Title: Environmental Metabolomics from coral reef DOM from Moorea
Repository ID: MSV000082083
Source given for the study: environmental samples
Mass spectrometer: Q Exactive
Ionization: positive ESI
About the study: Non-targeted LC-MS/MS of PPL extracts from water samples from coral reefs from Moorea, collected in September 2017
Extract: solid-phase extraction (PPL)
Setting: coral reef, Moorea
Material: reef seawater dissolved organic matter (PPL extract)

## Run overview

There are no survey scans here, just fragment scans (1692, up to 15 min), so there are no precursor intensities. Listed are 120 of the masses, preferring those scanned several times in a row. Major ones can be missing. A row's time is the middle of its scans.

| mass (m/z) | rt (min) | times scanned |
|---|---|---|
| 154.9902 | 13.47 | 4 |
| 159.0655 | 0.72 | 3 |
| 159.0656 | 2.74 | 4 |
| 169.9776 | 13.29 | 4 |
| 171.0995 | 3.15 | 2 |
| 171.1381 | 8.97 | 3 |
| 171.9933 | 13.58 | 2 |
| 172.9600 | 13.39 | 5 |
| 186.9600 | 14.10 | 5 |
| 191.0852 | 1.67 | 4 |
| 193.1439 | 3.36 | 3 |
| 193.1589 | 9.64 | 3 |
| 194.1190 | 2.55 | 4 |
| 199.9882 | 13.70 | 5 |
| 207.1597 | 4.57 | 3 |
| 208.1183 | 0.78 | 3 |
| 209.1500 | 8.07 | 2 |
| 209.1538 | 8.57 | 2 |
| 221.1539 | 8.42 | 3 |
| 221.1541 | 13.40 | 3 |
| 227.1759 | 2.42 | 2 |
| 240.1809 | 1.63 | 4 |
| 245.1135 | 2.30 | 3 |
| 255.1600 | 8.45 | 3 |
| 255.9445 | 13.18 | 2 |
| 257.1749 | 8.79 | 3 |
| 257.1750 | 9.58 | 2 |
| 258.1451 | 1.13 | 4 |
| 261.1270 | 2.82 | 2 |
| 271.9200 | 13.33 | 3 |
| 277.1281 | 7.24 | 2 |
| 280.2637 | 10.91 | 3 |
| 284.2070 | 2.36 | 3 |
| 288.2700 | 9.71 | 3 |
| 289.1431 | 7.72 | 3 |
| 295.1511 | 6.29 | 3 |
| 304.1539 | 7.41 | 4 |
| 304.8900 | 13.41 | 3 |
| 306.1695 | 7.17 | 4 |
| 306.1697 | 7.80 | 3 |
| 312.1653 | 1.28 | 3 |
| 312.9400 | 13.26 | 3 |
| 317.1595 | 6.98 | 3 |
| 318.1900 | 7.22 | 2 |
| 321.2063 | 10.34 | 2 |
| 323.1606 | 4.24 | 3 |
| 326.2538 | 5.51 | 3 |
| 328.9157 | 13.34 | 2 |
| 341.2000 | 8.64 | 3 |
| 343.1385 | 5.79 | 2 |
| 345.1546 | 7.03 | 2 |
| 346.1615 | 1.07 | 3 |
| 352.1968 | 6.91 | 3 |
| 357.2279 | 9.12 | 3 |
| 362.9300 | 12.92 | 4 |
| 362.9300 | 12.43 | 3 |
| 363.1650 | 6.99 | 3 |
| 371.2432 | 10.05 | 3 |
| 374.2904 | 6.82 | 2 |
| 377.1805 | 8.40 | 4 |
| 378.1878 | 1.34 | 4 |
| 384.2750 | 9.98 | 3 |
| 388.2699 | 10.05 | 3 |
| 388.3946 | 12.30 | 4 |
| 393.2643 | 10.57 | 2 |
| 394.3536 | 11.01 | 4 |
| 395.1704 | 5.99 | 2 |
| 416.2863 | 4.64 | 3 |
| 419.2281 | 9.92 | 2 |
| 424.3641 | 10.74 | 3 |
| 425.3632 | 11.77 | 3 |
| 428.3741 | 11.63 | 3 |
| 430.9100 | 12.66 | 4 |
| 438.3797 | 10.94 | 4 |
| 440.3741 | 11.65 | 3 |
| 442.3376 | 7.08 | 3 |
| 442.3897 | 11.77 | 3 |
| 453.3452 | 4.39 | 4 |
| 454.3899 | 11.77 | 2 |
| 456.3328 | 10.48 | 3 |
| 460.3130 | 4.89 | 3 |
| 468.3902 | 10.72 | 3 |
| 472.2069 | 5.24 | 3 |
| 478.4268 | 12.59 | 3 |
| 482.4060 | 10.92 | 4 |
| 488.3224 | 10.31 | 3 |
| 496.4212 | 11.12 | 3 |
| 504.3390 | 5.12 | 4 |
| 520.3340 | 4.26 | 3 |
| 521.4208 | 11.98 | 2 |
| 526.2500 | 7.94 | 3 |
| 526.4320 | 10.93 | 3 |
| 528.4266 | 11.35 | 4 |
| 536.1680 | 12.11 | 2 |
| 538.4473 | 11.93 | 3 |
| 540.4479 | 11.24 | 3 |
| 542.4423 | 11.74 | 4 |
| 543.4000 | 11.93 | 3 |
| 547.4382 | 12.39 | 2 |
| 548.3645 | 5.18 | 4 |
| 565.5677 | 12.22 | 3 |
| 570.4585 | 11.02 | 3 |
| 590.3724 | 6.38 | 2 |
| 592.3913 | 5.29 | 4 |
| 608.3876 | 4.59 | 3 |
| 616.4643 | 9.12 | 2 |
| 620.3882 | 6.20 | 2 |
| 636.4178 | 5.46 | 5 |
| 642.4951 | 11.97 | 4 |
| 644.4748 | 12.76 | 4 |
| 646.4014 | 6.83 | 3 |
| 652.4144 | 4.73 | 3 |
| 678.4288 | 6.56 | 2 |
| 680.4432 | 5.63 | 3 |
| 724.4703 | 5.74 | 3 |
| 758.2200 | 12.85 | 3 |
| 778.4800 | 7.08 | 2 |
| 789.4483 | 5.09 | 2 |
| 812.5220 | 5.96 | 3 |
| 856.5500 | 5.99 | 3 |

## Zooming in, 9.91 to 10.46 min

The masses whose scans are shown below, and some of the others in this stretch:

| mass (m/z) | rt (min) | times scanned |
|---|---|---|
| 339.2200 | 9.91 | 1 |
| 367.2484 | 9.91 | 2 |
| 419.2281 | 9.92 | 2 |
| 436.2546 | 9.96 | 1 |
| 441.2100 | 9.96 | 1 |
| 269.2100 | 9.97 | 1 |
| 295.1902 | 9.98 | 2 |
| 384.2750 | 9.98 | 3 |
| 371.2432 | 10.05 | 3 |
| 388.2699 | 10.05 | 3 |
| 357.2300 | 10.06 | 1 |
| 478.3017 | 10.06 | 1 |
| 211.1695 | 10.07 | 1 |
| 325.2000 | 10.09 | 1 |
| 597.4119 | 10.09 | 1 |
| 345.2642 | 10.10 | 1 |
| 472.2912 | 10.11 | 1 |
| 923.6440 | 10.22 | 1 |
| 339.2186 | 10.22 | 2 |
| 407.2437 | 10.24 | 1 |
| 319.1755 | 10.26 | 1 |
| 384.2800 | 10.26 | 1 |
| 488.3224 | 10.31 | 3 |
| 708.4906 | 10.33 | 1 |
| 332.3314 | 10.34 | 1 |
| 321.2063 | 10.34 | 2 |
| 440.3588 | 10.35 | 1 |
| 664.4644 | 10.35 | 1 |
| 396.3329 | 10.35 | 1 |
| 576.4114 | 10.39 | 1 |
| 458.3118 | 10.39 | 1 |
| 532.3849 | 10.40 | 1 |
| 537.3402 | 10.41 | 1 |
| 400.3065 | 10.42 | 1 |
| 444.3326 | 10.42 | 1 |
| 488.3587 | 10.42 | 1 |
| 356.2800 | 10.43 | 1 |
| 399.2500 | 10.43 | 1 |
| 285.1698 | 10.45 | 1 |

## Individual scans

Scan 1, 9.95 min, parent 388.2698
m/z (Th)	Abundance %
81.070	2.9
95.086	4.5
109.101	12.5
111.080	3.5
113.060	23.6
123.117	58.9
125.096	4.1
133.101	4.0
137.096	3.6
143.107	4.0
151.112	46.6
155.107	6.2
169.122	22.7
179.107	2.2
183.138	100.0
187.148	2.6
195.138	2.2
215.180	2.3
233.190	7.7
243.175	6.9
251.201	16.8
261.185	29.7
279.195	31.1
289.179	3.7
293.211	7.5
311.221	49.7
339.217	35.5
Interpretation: Ion C20H38NO6+, likely [M+NH4]+ of C20H34O6; structure open. (p = 0.99).
Peak assignments:
  95.086 C7H11+
  109.101 C8H13+
  113.060 C6H9O2+
  123.117 C9H15+
  125.096 C8H13O+
  133.101 C10H13+
  143.107 C8H15O2+
  151.112 C10H15O+
  155.107 C9H15O2+
  169.122 C10H17O2+
  183.138 C11H19O2+
  243.175 C17H23O+
  251.201 C16H27O2+
  261.185 C17H25O2+
  279.195 C17H27O3+
  293.211 C18H29O3+
  311.221 C18H31O4+ loss of C2H7NO2
  339.217 C19H31O5+

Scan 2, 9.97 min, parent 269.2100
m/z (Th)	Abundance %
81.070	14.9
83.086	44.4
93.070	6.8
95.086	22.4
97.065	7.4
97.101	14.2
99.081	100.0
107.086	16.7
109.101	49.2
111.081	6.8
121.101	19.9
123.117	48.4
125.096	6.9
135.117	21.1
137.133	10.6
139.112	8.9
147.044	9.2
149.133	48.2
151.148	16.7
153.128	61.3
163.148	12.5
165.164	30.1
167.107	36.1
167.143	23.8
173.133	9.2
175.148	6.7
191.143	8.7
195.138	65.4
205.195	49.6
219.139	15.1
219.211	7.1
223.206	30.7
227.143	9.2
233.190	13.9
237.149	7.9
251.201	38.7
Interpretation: Ion formula probably C16H29O3+. (p = 0.76).
Peak assignments:
  81.070 C6H9+
  83.086 C6H11+
  93.070 C7H9+
  95.086 C7H11+
  97.065 C6H9O+
  97.101 C7H13+
  99.081 C6H11O+
  107.086 C8H11+
  109.101 C8H13+
  111.081 C7H11O+
  121.101 C9H13+
  123.117 C9H15+
  125.096 C8H13O+
  135.117 C10H15+
  137.133 C10H17+
  139.112 C9H15O+
  149.133 C11H17+
  151.148 C11H19+
  153.128 C10H17O+
  163.148 C12H19+
  165.164 C12H21+
  167.107 C10H15O2+
  167.143 C11H19O+
  173.133 C13H17+
  175.148 C13H19+
  191.143 C13H19O+
  195.138 C12H19O2+ loss of C4H10O
  205.195 C15H25+ loss of CH2O2 + H2O
  223.206 C15H27O+ loss of CH2O2
  233.190 C16H25O+ loss of 2 H2O
  251.201 C16H27O2+ loss of H2O

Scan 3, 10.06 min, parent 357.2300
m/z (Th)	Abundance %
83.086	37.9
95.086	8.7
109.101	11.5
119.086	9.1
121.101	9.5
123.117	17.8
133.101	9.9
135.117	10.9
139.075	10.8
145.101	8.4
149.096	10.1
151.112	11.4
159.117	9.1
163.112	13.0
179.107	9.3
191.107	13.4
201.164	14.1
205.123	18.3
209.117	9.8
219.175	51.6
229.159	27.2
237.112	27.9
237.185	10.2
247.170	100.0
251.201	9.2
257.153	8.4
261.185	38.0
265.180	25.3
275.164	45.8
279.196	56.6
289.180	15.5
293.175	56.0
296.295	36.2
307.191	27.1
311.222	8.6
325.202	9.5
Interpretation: Ion C19H33O6+, likely [M+H]+ of C19H32O6; structure open. (p = 0.95).
Peak assignments:
  83.086 C6H11+
  95.086 C7H11+
  109.101 C8H13+
  119.086 C9H11+
  121.101 C9H13+
  123.117 C9H15+
  133.101 C10H13+
  135.117 C10H15+
  139.075 C8H11O2+
  145.101 C11H13+
  149.096 C10H13O+
  151.112 C10H15O+
  159.117 C12H15+
  163.112 C11H15O+
  179.107 C11H15O2+
  191.107 C12H15O2+
  209.117 C12H17O3+
  219.175 C15H23O+
  229.159 C16H21O+
  237.185 C15H25O2+
  247.170 C16H23O2+
  251.201 C16H27O2+
  257.153 C17H21O2+
  261.185 C17H25O2+
  265.180 C16H25O3+ loss of C3H8O3
  275.164 C17H23O3+
  279.196 C17H27O3+ loss of C2H6O3
  289.180 C18H25O3+
  293.175 C17H25O4+
  307.191 C18H27O4+
  311.222 C18H31O4+ loss of CH2O2
  325.202 C18H29O5+ loss of CH4O

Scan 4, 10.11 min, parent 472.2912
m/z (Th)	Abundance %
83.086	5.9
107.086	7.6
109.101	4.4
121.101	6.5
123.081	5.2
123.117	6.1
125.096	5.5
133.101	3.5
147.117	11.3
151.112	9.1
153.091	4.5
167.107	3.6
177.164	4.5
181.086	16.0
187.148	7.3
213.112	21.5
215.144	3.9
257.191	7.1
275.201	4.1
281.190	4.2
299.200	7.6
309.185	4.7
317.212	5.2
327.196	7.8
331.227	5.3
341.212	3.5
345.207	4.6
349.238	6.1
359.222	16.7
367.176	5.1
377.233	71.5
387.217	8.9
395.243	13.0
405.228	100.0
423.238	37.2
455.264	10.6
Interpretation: Ion C24H42NO8+, likely [M+NH4]+ of C24H38O8; structure open. (p = 0.99).
Peak assignments:
  83.086 C6H11+
  107.086 C8H11+
  109.101 C8H13+
  121.101 C9H13+
  123.081 C8H11O+
  123.117 C9H15+
  125.096 C8H13O+
  147.117 C11H15+
  151.112 C10H15O+
  153.091 C9H13O2+
  177.164 C13H21+
  181.086 C10H13O3+
  187.148 C14H19+
  213.112 C11H17O4+
  257.191 C18H25O+
  275.201 C18H27O2+
  309.185 C21H25O2+
  327.196 C21H27O3+
  331.227 C21H31O3+
  345.207 C21H29O4+
  349.238 C21H33O4+
  359.222 C22H31O4+
  377.233 C22H33O5+
  387.217 C23H31O5+
  395.243 C22H35O6+ loss of C2H7NO2
  405.228 C23H33O6+
  423.238 C23H35O7+
  455.264 C24H39O8+ loss of NH3

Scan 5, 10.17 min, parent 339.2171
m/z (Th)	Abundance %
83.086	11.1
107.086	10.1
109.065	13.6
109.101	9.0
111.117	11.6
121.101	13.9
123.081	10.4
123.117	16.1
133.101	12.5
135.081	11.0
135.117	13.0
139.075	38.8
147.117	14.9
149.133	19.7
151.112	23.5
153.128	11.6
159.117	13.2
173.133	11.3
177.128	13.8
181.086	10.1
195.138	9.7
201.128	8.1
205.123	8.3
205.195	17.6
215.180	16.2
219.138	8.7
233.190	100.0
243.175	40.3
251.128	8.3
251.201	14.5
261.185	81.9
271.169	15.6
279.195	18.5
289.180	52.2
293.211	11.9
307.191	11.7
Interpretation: Level 4: C19H31O5+.
Peak assignments:
  83.086 C6H11+
  107.086 C8H11+
  109.065 C7H9O+
  109.101 C8H13+
  111.117 C8H15+
  121.101 C9H13+
  123.081 C8H11O+
  123.117 C9H15+
  133.101 C10H13+
  135.081 C9H11O+
  135.117 C10H15+
  139.075 C8H11O2+
  147.117 C11H15+
  149.133 C11H17+
  151.112 C10H15O+
  153.128 C10H17O+
  159.117 C12H15+
  173.133 C13H17+
  177.128 C12H17O+
  181.086 C10H13O3+
  195.138 C12H19O2+
  205.123 C13H17O2+
  205.195 C15H25+
  215.180 C16H23+
  219.138 C14H19O2+
  233.190 C16H25O+
  243.175 C17H23O+
  251.128 C14H19O4+ loss of C5H12O
  251.201 C16H27O2+ loss of C3H4O3
  261.185 C17H25O2+ loss of C2H6O3
  271.169 C18H23O2+
  279.195 C17H27O3+ loss of C2H4O2
  289.180 C18H25O3+
  293.211 C18H29O3+ loss of CH2O2
  307.191 C18H27O4+ loss of CH4O

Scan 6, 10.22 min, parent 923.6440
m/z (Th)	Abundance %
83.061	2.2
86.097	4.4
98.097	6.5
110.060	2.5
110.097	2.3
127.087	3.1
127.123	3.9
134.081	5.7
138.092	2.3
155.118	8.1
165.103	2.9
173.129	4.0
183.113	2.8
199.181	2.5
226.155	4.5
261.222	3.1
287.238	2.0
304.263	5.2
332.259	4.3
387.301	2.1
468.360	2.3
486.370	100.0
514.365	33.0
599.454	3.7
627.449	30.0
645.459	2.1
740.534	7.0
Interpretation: By mass alone: 134.081 C5H12NO3+, 98.097 C6H12N+.

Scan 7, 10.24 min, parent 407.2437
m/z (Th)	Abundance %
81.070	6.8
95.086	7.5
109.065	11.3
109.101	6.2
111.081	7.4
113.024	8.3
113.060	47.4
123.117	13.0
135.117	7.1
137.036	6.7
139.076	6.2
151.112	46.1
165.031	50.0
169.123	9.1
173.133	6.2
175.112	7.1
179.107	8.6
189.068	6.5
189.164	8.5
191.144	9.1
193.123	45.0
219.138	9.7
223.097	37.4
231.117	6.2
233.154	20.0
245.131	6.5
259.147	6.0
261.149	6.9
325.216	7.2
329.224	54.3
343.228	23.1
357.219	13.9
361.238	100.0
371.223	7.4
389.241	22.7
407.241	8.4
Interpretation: Ion C23H35O6+, likely [M+H]+ of C23H34O6; structure open. (p = 0.89).
Peak assignments:
  81.070 C6H9+
  95.086 C7H11+
  109.065 C7H9O+
  109.101 C8H13+
  111.081 C7H11O+
  113.024 C5H5O3+
  113.060 C6H9O2+
  123.117 C9H15+
  135.117 C10H15+
  139.076 C8H11O2+
  151.112 C10H15O+
  169.123 C10H17O2+
  173.133 C13H17+
  175.112 C12H15O+
  179.107 C11H15O2+
  189.164 C14H21+
  191.144 C13H19O+
  193.123 C12H17O2+
  219.138 C14H19O2+
  223.097 C12H15O4+
  233.154 C15H21O2+
  259.147 C20H19+
  261.149 C16H21O3+
  325.216 C22H29O2+
  343.228 C22H31O3+ loss of CH2O2 + H2O
  361.238 C22H33O4+ loss of CH2O2
  371.223 C23H31O4+ loss of 2 H2O
  407.241 precursor

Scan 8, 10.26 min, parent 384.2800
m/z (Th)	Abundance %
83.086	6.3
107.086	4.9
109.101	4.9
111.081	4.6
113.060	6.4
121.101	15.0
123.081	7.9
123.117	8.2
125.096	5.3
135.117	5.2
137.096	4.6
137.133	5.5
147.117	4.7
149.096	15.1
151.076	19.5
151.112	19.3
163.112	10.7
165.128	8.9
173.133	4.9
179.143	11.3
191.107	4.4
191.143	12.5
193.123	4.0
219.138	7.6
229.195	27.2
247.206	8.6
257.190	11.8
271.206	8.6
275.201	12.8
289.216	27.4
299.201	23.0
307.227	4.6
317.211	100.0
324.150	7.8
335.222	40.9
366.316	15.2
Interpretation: By mass alone: 137.133 C10H17+, 135.117 C10H15+, 123.117 C9H15+, 121.101 C9H13+, 83.086 C6H11+.

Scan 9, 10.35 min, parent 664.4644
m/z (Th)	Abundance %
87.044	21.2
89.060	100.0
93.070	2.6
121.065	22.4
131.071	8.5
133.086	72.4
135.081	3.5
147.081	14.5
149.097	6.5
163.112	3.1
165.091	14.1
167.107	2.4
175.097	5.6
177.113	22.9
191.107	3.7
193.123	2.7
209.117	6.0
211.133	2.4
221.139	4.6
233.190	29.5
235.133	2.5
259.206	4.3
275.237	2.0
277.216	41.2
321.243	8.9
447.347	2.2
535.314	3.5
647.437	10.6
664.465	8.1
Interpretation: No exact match. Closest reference: Nonoxynol-9, CCCCCCCCCc1ccc(OCCOCCOCCOCCOCCOCCOCCOCCOCCO)cc1 ([M+NH4]+ 634.4525), shifted by +30.0106 (+CH2O). (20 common, 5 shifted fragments) So [M+NH4]+ of C34H62O11. The link is tentative.
Peak assignments:
  87.044 C4H7O2+
  89.060 C4H9O2+
  93.070 C7H9+
  121.065 C8H9O+
  131.071 C6H11O3+
  133.086 C6H13O3+
  135.081 C9H11O+
  147.081 C10H11O+
  149.097 C10H13O+
  163.112 C11H15O+
  165.091 C10H13O2+
  175.097 C8H15O4+
  177.113 C8H17O4+
  191.107 C12H15O2+
  193.123 C12H17O2+
  209.117 C12H17O3+
  211.133 C12H19O3+
  221.139 C10H21O5+
  277.216 C18H29O2+
  321.243 C20H33O3+
  647.437 C34H63O11+ loss of NH3
  664.465 precursor

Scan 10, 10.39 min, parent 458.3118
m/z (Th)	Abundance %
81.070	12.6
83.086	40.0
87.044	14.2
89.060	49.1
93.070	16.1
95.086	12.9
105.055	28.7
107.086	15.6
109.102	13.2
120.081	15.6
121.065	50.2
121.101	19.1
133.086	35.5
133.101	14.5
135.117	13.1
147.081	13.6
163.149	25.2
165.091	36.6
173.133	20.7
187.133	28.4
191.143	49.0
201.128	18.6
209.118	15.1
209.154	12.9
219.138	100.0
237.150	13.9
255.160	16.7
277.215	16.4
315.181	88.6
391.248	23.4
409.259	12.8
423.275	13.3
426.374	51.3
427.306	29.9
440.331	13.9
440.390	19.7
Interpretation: Ion C24H44NO7+, likely [M+NH4]+ of C24H40O7; structure open. (p = 0.80).
Peak assignments:
  81.070 C6H9+
  83.086 C6H11+
  87.044 C4H7O2+
  93.070 C7H9+
  95.086 C7H11+
  105.055 C4H9O3+
  107.086 C8H11+
  109.102 C8H13+
  121.065 C8H9O+
  121.101 C9H13+
  133.101 C10H13+
  135.117 C10H15+
  147.081 C10H11O+
  163.149 C12H19+
  165.091 C10H13O2+
  173.133 C13H17+
  187.133 C10H19O3+
  191.143 C13H19O+
  201.128 C14H17O+
  209.118 C12H17O3+
  209.154 C13H21O2+
  219.138 C14H19O2+
  237.150 C14H21O3+
  255.160 C14H23O4+
  277.215 C18H29O2+
  315.181 C16H27O6+
  391.248 C23H35O5+
  409.259 C23H37O6+
  423.275 C24H39O6+ loss of H2O + NH3

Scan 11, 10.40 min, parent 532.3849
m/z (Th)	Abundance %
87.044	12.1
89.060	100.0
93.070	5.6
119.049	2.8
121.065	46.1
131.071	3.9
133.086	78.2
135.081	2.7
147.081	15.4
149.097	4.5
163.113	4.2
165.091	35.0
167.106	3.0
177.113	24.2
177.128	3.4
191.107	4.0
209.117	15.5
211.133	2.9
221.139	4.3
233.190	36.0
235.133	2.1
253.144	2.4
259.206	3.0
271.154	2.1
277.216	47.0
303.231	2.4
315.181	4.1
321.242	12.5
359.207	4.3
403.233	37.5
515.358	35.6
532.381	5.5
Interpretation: [M+NH4]+ of C28H50O8, probably CC(C)(C)CC(C)(C)c1ccc(OCCOCCOCCOCCOCCOCCOCCO)cc1. (p = 0.74). Likely class: Benzene and substituted derivatives.
Possible structures for C28H50O8 [M+NH4]+ (probability):
  CC(C)(C)CC(C)(C)c1ccc(OCCOCCOCCOCCOCCOCCOCCO)cc1 74%
  none of these 26%
Peak assignments:
  87.044 C4H7O2+
  93.070 C7H9+
  121.065 C8H9O+
  147.081 C10H11O+
  149.097 C10H13O+
  163.113 C11H15O+
  165.091 C10H13O2+
  191.107 C12H15O2+
  209.117 C12H17O3+
  233.190 C16H25O+
  277.216 C18H29O2+
  315.181 C16H27O6+
  359.207 C18H31O7+
  403.233 C20H35O8+
  515.358 C28H51O8+ loss of NH3
  532.381 precursor

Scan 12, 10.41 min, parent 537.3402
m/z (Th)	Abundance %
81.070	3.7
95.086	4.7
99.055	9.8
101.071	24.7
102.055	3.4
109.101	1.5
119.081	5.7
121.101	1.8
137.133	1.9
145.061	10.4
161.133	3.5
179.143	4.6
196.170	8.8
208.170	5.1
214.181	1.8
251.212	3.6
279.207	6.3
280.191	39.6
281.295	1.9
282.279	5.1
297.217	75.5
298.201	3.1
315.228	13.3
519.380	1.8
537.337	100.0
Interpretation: Elutes with scan 11, and together they fit one molecule, C28H50O8, as [M+NH4]+ there and [M+Na]+ here. The ion is then C28H50NaO8+.

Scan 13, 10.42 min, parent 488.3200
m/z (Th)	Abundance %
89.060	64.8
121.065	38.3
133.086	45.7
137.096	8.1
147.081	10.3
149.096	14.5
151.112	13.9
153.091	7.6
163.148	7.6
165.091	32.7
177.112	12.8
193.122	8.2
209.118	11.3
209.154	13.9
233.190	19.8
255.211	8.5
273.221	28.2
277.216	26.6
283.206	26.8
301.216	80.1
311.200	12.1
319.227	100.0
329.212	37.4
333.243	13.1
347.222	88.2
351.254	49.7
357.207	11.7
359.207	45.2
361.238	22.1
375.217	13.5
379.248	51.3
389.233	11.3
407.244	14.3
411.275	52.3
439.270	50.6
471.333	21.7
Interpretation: Ion C25H46NO8+, likely [M+NH4]+ of C25H42O8; structure open. (p = 0.97).
Peak assignments:
  89.060 C4H9O2+
  121.065 C8H9O+
  133.086 C6H13O3+
  137.096 C9H13O+
  147.081 C10H11O+
  149.096 C10H13O+
  151.112 C10H15O+
  153.091 C9H13O2+
  163.148 C12H19+
  165.091 C10H13O2+
  177.112 C8H17O4+
  193.122 C12H17O2+
  209.118 C12H17O3+
  209.154 C13H21O2+
  233.190 C16H25O+
  255.211 C19H27+
  277.216 C18H29O2+
  351.254 C21H35O4+
  357.207 C22H29O4+
  359.207 C18H31O7+
  361.238 C22H33O4+
  375.217 C22H31O5+
  379.248 C22H35O5+
  389.233 C23H33O5+
  407.244 C23H35O6+
  411.275 C23H39O6+ loss of C2H7NO2
  439.270 C24H39O7+

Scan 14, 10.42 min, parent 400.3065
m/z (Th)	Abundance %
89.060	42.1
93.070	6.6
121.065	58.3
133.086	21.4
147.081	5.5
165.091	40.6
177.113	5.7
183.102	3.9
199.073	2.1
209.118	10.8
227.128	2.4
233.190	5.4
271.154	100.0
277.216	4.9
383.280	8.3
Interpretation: [M+NH4]+ of C22H38O5, probably Triton X-45(n=4), CC(C)(C)CC(C)(C)c1ccc(OCCOCCOCCOCCO)cc1. (p = 0.79). Likely class: Benzene and substituted derivatives.
Possible structures for C22H38O5 [M+NH4]+ (probability):
  Triton X-45(n=4), CC(C)(C)CC(C)(C)c1ccc(OCCOCCOCCOCCO)cc1 79%
  none of these 21%
Peak assignments:
  93.070 C7H9+
  121.065 C8H9O+
  147.081 C10H11O+
  165.091 C10H13O2+
  209.118 C12H17O3+
  271.154 C14H23O5+
  383.280 C22H39O5+ loss of NH3

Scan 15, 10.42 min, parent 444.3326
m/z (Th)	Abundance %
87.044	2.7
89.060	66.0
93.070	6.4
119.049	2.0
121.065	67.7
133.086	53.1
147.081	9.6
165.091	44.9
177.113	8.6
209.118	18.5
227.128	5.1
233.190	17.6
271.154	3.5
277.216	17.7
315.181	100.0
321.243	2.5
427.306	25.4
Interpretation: [M+NH4]+ of C24H42O6, probably CC(C)(C)CC(C)(C)c1ccc(OCCOCCOCCOCCOCCO)cc1. (p = 0.77). Likely class: Benzene and substituted derivatives.
Possible structures for C24H42O6 [M+NH4]+ (probability):
  CC(C)(C)CC(C)(C)c1ccc(OCCOCCOCCOCCOCCO)cc1 77%
  none of these 23%
Peak assignments:
  93.070 C7H9+
  121.065 C8H9O+
  147.081 C10H11O+
  165.091 C10H13O2+
  209.118 C12H17O3+
  227.128 C12H19O4+
  233.190 C16H25O+
  315.181 C16H27O6+
  427.306 C24H43O6+ loss of NH3

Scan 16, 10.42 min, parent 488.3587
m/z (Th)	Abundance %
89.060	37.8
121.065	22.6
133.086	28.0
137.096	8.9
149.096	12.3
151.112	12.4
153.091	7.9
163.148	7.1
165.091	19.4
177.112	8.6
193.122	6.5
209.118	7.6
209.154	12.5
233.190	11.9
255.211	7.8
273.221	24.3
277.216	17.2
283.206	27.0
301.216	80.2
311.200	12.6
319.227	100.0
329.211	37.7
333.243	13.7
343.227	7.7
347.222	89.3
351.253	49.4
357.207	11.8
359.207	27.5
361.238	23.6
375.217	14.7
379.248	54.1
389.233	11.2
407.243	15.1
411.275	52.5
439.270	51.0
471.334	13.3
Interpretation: Ion formula C26H50NO7+; adduct and structure open. A better scan would help confirm this. Some main peaks are unassigned, so the spectrum may be mixed.

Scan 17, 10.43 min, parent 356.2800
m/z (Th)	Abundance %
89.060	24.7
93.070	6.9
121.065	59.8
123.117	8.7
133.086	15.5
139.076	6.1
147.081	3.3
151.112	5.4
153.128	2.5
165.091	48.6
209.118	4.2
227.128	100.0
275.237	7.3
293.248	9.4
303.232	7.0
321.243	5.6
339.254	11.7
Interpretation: Ion formula C20H38NO4+; adduct and structure open. (p = 1.00).
Peak assignments:
  93.070 C7H9+
  121.065 C8H9O+
  123.117 C9H15+
  139.076 C8H11O2+
  151.112 C10H15O+
  165.091 C10H13O2+
  227.128 C12H19O4+
  275.237 C19H31O+
  293.248 C19H33O2+ loss of CH5NO2
  303.232 C20H31O2+ loss of 2 H2O + NH3
  321.243 C20H33O3+ loss of H2O + NH3
  339.254 C20H35O4+ loss of NH3

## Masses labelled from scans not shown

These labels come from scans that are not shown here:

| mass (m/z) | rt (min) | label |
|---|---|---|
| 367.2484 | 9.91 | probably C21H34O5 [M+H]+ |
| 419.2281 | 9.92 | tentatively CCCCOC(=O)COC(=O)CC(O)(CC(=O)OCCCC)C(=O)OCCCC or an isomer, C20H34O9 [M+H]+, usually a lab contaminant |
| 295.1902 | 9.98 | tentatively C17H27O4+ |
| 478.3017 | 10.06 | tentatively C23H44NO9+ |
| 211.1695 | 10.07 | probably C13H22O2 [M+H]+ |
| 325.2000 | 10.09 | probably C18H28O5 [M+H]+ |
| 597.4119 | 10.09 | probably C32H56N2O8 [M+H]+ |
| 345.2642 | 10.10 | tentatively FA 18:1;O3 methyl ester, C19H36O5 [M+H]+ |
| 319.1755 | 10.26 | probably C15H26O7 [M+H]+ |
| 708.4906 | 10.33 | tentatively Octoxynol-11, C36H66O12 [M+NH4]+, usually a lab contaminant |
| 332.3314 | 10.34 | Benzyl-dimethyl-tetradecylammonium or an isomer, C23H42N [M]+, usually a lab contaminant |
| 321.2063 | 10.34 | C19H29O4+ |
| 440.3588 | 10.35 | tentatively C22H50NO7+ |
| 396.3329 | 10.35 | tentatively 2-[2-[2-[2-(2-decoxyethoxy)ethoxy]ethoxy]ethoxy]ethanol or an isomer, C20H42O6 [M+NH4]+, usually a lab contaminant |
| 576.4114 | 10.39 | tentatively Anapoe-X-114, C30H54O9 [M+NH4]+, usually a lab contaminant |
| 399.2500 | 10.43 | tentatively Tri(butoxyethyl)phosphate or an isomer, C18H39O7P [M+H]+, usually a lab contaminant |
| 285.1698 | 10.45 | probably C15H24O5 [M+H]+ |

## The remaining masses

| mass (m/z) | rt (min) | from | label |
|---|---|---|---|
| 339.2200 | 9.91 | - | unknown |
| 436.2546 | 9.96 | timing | probably [M+NH4]+ of the molecule that gives 419.2281 (C20H34O9), usually a lab contaminant |
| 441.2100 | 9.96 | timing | probably [M+Na]+ of the molecule that gives 419.2281 (C20H34O9), usually a lab contaminant |
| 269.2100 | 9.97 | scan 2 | tentatively C16H29O3+ |
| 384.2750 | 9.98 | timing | probably [M+NH4]+ of the molecule that gives 367.2484 (C21H34O5) |
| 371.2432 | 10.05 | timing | probably [M+H]+ of the molecule that gives 388.2699 (C20H34O6) |
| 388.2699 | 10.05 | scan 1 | probably C20H34O6 [M+NH4]+ |
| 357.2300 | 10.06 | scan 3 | probably C19H32O6 [M+H]+ |
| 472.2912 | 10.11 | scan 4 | probably C24H38O8 [M+NH4]+ |
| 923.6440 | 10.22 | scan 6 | unknown |
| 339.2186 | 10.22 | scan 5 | C19H31O5+ |
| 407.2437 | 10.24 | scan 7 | probably C23H34O6 [M+H]+ |
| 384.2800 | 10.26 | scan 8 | unknown |
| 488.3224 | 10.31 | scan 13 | probably C25H42O8 [M+NH4]+ |
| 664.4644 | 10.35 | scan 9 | probably C34H62O11 [M+NH4]+, in a PEG-type series, so probably a contaminant |
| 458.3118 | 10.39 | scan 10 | probably C24H40O7 [M+NH4]+ |
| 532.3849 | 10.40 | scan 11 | likely CC(C)(C)CC(C)(C)c1ccc(OCCOCCOCCOCCOCCOCCOCCO)cc1, C28H50O8 [M+NH4]+, usually a lab contaminant |
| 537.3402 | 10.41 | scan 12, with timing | probably [M+Na]+ of the molecule that gives 532.3849 (C28H50O8), usually a lab contaminant |
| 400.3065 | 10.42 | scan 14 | likely Triton X-45(n=4), C22H38O5 [M+NH4]+, usually a lab contaminant |
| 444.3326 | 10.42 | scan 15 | likely CC(C)(C)CC(C)(C)c1ccc(OCCOCCOCCOCCOCCO)cc1, C24H42O6 [M+NH4]+, usually a lab contaminant |
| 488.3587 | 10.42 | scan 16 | probably C26H50NO7+ (the spectrum may be mixed), in a PEG-type series, so probably a contaminant |
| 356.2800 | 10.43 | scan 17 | C20H38NO4+, in a PEG-type series, so probably a contaminant |

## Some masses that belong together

- At 9.91 min, 2 masses probably come from one molecule, C21H34O5: 367.2484 [M+H]+ and 384.2750 [M+NH4]+.
- At 9.92 min, 3 masses probably come from one molecule, tentatively CCCCOC(=O)COC(=O)CC(O)(CC(=O)OCCCC)C(=O)OCCCC or an isomer (C20H34O9), usually a lab contaminant: 419.2281 [M+H]+, 441.2100 [M+Na]+ and 436.2546 [M+NH4]+.
- At 10.05 min, 2 masses probably come from one molecule, C20H34O6: 388.2699 [M+NH4]+ and 371.2432 [M+H]+.
- At 10.40 min, 2 masses probably come from one molecule, likely CC(C)(C)CC(C)(C)c1ccc(OCCOCCOCCOCCOCCOCCOCCO)cc1 (C28H50O8), usually a lab contaminant: 532.3849 [M+NH4]+ and 537.3402 [M+Na]+.